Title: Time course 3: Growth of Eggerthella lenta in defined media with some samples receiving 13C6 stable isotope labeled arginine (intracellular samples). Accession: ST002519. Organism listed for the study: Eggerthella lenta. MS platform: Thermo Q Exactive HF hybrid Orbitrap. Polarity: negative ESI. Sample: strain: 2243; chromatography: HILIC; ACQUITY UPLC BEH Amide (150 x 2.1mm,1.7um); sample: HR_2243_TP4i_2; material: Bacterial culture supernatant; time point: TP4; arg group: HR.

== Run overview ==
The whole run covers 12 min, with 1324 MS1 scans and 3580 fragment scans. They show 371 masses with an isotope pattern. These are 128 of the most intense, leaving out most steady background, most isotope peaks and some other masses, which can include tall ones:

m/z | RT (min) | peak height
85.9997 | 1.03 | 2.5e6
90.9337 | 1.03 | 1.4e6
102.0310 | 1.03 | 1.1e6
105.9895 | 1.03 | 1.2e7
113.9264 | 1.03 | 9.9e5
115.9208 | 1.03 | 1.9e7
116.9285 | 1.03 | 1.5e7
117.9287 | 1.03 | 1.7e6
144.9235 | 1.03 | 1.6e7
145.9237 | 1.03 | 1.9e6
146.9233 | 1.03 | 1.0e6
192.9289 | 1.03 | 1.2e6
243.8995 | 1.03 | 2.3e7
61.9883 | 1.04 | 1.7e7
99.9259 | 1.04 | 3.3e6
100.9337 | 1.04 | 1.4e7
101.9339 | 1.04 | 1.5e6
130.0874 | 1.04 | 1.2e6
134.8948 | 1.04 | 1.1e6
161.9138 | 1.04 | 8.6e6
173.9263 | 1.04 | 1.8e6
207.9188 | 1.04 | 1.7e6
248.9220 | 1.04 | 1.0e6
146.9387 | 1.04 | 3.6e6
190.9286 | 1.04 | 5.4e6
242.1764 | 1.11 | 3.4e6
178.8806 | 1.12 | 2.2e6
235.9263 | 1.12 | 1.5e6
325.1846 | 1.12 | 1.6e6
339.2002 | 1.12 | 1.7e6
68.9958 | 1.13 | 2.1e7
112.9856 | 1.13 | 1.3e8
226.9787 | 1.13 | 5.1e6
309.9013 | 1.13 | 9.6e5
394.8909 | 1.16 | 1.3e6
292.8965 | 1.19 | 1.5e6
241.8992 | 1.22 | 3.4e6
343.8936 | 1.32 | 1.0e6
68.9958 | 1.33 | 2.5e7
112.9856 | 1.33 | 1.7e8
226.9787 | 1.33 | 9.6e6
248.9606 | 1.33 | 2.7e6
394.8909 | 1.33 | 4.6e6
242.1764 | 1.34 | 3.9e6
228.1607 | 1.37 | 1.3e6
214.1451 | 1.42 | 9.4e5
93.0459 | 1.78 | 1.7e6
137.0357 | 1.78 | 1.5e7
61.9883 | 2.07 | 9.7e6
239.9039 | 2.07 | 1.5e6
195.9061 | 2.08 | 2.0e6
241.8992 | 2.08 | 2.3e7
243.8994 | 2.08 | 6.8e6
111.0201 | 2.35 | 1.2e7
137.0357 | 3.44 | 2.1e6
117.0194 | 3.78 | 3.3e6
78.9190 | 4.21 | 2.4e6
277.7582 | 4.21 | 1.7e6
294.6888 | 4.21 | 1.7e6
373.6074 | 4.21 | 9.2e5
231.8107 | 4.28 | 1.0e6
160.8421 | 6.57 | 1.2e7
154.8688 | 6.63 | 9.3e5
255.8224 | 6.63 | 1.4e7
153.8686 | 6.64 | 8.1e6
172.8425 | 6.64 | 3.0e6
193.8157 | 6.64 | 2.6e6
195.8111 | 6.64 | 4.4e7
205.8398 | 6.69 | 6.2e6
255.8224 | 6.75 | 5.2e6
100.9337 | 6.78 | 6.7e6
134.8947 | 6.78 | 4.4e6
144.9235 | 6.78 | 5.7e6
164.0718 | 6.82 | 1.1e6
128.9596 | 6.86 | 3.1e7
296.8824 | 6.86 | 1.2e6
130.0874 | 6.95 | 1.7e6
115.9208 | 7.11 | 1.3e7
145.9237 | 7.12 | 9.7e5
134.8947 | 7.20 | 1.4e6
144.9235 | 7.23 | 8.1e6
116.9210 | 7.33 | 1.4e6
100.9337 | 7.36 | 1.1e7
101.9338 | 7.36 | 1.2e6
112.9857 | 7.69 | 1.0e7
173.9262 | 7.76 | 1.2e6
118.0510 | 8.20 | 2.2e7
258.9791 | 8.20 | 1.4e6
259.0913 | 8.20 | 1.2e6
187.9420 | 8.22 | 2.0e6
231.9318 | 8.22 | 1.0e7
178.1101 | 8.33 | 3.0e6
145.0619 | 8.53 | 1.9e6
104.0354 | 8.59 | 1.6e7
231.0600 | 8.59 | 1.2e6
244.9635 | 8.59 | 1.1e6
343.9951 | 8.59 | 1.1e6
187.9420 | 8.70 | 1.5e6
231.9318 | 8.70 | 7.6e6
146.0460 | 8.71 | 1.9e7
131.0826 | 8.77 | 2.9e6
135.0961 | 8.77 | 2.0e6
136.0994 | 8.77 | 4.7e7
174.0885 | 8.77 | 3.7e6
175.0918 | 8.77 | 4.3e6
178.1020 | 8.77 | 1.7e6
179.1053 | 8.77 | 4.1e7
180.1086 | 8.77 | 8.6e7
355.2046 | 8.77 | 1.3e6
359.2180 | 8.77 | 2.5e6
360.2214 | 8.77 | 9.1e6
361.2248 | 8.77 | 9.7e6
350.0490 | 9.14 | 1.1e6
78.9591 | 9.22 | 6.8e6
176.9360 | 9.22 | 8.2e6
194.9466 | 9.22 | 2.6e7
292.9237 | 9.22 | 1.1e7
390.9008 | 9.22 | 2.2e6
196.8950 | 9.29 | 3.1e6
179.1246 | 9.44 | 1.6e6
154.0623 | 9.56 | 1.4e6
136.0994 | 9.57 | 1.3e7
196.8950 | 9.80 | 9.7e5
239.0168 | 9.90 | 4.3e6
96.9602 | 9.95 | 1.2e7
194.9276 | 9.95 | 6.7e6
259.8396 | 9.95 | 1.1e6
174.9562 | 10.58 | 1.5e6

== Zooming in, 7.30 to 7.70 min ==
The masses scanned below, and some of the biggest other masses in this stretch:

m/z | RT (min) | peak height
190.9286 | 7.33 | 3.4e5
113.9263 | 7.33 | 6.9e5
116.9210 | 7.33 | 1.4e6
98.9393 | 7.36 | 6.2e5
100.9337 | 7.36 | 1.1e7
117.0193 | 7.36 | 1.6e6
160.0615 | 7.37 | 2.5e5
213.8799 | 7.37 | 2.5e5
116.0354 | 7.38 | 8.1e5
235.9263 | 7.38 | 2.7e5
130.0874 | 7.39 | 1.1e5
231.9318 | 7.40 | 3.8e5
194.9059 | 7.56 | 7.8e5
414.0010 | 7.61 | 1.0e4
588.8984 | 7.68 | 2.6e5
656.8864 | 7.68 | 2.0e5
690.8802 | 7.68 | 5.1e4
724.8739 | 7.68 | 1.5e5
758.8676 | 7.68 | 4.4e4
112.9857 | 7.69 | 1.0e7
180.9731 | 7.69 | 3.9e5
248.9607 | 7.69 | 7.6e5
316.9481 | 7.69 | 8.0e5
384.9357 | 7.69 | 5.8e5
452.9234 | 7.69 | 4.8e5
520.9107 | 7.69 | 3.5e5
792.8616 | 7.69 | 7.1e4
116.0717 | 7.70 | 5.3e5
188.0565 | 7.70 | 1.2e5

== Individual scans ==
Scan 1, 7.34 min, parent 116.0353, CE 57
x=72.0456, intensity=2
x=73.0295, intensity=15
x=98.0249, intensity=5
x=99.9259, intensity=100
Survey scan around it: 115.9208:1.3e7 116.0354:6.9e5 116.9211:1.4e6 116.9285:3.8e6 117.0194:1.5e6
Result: Ion formula C4H6NO3-; adduct and structure open. Much of the strong signal is not assigned to this ion. The spectrum may be mixed.

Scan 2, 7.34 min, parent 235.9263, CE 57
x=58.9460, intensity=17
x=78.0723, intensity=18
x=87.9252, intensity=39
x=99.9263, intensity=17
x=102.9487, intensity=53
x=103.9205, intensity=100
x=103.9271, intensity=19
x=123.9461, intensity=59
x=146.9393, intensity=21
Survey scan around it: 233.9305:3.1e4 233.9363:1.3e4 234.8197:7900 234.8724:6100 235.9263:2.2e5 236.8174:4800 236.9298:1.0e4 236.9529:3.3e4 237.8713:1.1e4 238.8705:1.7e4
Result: Likely inorganic or metal-containing ion. Confidence 0.80.

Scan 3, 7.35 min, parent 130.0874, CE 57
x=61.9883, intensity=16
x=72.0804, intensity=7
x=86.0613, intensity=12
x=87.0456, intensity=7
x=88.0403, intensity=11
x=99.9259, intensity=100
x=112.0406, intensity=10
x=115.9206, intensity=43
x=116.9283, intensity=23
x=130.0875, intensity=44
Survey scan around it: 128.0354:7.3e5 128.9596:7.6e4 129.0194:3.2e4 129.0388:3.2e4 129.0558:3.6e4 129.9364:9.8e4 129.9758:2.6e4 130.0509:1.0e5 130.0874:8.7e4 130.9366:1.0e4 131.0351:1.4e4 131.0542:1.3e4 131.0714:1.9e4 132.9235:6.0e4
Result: Ion formula probably C6H12NO2-. This scan alone may not settle the call. Much of the strong signal is not assigned to this ion. The spectrum may be mixed.

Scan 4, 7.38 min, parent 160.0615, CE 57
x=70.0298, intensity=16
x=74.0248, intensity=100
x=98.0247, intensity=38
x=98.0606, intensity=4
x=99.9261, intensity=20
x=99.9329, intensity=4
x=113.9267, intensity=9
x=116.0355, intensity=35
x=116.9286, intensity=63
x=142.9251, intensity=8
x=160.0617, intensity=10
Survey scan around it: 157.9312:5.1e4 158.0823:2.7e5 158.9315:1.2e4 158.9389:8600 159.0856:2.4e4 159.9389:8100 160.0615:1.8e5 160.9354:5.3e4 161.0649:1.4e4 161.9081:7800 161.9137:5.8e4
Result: [M-H]- of C6H11NO4; best candidate, uncertain: N-acetyl-threonine, CC(=O)NC(C(=O)O)C(C)O. Confidence 0.53. Likely class: Carboxylic acids and derivatives.
Chance of each structure for C6H11NO4 [M-H]-:
- N-acetyl-threonine, CC(=O)NC(C(=O)O)C(C)O: 53%
- 3-hydroxybutyroyl glycine, CC(O)CC(=O)NCC(=O)O: 5%
- other: 42%
Peak formulas, by exact mass:
- 70.0298: C3H4NO- (C3H6O3 lost)
- 74.0248: C2H4NO2- (C4H6O2 lost)
- 98.0247: C4H4NO2- (C2H6O2 lost)
- 98.0606: C5H8NO- (CH2O3 lost)
- 116.0355: C4H6NO3- (C2H4O lost)
- 160.0617: C6H10NO4- precursor

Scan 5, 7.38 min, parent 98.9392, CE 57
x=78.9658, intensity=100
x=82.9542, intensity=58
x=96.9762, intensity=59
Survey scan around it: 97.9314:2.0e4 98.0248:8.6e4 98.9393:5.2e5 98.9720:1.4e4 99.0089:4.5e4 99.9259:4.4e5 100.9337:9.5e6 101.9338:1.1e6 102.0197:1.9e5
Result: Likely inorganic or metal-containing ion. Confidence 0.80.

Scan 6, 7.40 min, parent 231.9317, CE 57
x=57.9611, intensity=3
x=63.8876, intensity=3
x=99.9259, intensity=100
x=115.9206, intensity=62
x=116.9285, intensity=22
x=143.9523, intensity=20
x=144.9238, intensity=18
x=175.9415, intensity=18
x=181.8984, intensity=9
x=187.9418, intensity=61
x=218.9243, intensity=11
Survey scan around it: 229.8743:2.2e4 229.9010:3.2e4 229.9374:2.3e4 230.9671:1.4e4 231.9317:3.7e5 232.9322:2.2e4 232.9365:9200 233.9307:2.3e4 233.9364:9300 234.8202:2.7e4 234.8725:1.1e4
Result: Likely inorganic or metal-containing ion. Confidence 0.80.

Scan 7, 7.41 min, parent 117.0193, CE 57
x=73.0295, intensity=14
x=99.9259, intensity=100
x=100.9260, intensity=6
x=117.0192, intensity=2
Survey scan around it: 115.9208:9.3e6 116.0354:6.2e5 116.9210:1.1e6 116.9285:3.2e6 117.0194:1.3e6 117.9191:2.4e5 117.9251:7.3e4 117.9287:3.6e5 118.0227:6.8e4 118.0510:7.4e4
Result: Ion formula C4H5O4-; adduct and structure open. The spectrum may be mixed.

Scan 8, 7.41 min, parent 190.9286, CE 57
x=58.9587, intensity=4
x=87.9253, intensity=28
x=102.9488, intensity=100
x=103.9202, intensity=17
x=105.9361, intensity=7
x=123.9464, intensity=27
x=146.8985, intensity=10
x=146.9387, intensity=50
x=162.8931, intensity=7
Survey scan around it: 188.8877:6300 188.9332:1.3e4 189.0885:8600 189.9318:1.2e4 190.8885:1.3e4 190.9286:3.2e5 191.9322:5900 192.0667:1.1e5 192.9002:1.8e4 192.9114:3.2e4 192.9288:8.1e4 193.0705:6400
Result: Likely inorganic or metal-containing ion. Confidence 0.80.

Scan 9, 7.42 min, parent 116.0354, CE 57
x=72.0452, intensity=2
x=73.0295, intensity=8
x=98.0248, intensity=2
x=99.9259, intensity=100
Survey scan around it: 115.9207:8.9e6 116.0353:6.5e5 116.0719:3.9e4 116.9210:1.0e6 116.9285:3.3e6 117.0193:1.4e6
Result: Ion formula C4H6NO3-; adduct and structure open. Much of the strong signal is not assigned to this ion. The spectrum may be mixed.

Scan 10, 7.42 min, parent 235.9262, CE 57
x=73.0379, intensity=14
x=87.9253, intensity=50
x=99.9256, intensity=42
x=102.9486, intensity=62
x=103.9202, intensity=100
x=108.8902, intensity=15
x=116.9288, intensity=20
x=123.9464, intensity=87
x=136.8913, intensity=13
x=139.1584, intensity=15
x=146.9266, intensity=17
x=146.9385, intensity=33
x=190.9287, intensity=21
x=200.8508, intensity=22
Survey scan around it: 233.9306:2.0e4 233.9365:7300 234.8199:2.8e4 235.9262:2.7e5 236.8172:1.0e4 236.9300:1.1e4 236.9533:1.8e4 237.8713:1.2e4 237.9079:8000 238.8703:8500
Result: Likely inorganic or metal-containing ion. Confidence 0.80.

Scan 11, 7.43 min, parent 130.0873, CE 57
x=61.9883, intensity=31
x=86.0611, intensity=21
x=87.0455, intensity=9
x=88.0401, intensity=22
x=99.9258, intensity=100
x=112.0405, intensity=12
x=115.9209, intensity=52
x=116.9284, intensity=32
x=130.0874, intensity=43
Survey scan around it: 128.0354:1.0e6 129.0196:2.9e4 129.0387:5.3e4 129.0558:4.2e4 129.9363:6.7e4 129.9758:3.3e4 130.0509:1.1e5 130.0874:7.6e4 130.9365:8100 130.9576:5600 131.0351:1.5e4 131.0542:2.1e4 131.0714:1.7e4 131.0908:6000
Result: Ion formula probably C6H12NO2-. Much of the strong signal is not assigned to this ion. The spectrum may be mixed.

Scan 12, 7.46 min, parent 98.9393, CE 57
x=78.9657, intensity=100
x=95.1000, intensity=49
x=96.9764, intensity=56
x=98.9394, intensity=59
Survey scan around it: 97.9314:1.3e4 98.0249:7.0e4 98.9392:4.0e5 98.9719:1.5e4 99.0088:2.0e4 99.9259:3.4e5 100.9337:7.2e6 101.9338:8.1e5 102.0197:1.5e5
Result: Likely inorganic or metal-containing ion. This scan alone may not settle the call. Confidence 0.78.

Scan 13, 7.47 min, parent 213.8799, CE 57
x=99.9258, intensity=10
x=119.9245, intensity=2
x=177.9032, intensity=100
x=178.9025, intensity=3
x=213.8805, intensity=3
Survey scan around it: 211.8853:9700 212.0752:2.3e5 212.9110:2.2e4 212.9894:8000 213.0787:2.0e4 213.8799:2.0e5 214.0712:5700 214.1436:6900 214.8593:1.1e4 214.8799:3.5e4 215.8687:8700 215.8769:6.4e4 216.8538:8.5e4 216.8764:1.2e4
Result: Likely inorganic or metal-containing ion. Confidence 0.80.

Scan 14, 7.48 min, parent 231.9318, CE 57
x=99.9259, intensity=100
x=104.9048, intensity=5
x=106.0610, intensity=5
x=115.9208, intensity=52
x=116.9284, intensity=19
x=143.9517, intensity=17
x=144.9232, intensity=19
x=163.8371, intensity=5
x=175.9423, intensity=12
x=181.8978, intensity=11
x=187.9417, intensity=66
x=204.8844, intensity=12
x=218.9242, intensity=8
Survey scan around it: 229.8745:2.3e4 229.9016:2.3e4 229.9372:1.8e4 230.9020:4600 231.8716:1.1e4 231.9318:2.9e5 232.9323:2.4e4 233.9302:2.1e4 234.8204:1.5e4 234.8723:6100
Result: Likely inorganic or metal-containing ion. Confidence 0.80.

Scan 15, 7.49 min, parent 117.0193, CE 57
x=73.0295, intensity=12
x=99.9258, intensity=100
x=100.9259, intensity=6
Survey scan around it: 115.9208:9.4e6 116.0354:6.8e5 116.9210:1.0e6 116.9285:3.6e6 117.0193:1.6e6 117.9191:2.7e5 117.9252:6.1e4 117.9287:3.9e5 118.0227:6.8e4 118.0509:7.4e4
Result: Ion formula C4H5O4-; adduct and structure open. The spectrum may be mixed.

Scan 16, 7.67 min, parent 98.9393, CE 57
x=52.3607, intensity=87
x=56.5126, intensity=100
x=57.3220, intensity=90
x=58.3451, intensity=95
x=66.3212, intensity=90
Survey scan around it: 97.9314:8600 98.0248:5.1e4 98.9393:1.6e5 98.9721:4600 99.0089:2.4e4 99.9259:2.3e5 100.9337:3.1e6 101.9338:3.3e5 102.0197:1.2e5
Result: Likely inorganic or metal-containing ion. This scan alone may not settle the call. Confidence 0.78.

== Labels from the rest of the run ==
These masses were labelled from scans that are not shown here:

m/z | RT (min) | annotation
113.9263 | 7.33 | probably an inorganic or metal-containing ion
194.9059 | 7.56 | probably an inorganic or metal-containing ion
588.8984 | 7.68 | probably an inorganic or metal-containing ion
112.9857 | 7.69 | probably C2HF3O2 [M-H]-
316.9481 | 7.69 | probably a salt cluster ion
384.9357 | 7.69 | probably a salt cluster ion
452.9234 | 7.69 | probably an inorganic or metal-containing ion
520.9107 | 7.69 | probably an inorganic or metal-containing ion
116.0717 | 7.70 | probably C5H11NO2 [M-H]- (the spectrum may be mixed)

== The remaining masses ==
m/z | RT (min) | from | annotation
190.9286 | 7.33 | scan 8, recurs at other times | probably an inorganic or metal-containing ion (perhaps background, or a peak's tail)
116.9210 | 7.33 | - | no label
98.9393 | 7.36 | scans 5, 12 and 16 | probably an inorganic or metal-containing ion
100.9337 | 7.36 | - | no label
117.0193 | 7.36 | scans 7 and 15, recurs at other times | probably C4H5O4- (the spectrum may be mixed) (perhaps background, or a peak's tail)
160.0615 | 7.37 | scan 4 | tentatively N-acetyl-threonine, C6H11NO4 [M-H]-
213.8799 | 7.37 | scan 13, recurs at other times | probably an inorganic or metal-containing ion (perhaps background, or a peak's tail)
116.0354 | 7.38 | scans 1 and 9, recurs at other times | probably C4H6NO3- (the spectrum may be mixed) (perhaps background, or a peak's tail)
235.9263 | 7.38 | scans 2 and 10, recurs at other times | probably an inorganic or metal-containing ion (perhaps background, or a peak's tail)
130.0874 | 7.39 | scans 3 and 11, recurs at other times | tentatively C6H12NO2- (the spectrum may be mixed) (perhaps background, or a peak's tail)
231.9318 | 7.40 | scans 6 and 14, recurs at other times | probably an inorganic or metal-containing ion (perhaps background, or a peak's tail)
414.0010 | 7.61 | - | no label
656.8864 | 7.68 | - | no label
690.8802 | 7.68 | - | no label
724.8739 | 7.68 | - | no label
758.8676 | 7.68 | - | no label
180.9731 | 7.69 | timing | probably [M-H+HCOONa]- of the molecule that gives 112.9857 (C2HF3O2)
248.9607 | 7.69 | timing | probably [2M+Na-2H]- of the molecule that gives 112.9857 (C2HF3O2)
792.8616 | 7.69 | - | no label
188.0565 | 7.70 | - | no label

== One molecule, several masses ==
- At 7.69 min, 3 masses probably come from one molecule, C2HF3O2: 112.9857 [M-H]-, 180.9731 [M-H+HCOONa]- and 248.9607 [2M+Na-2H]-.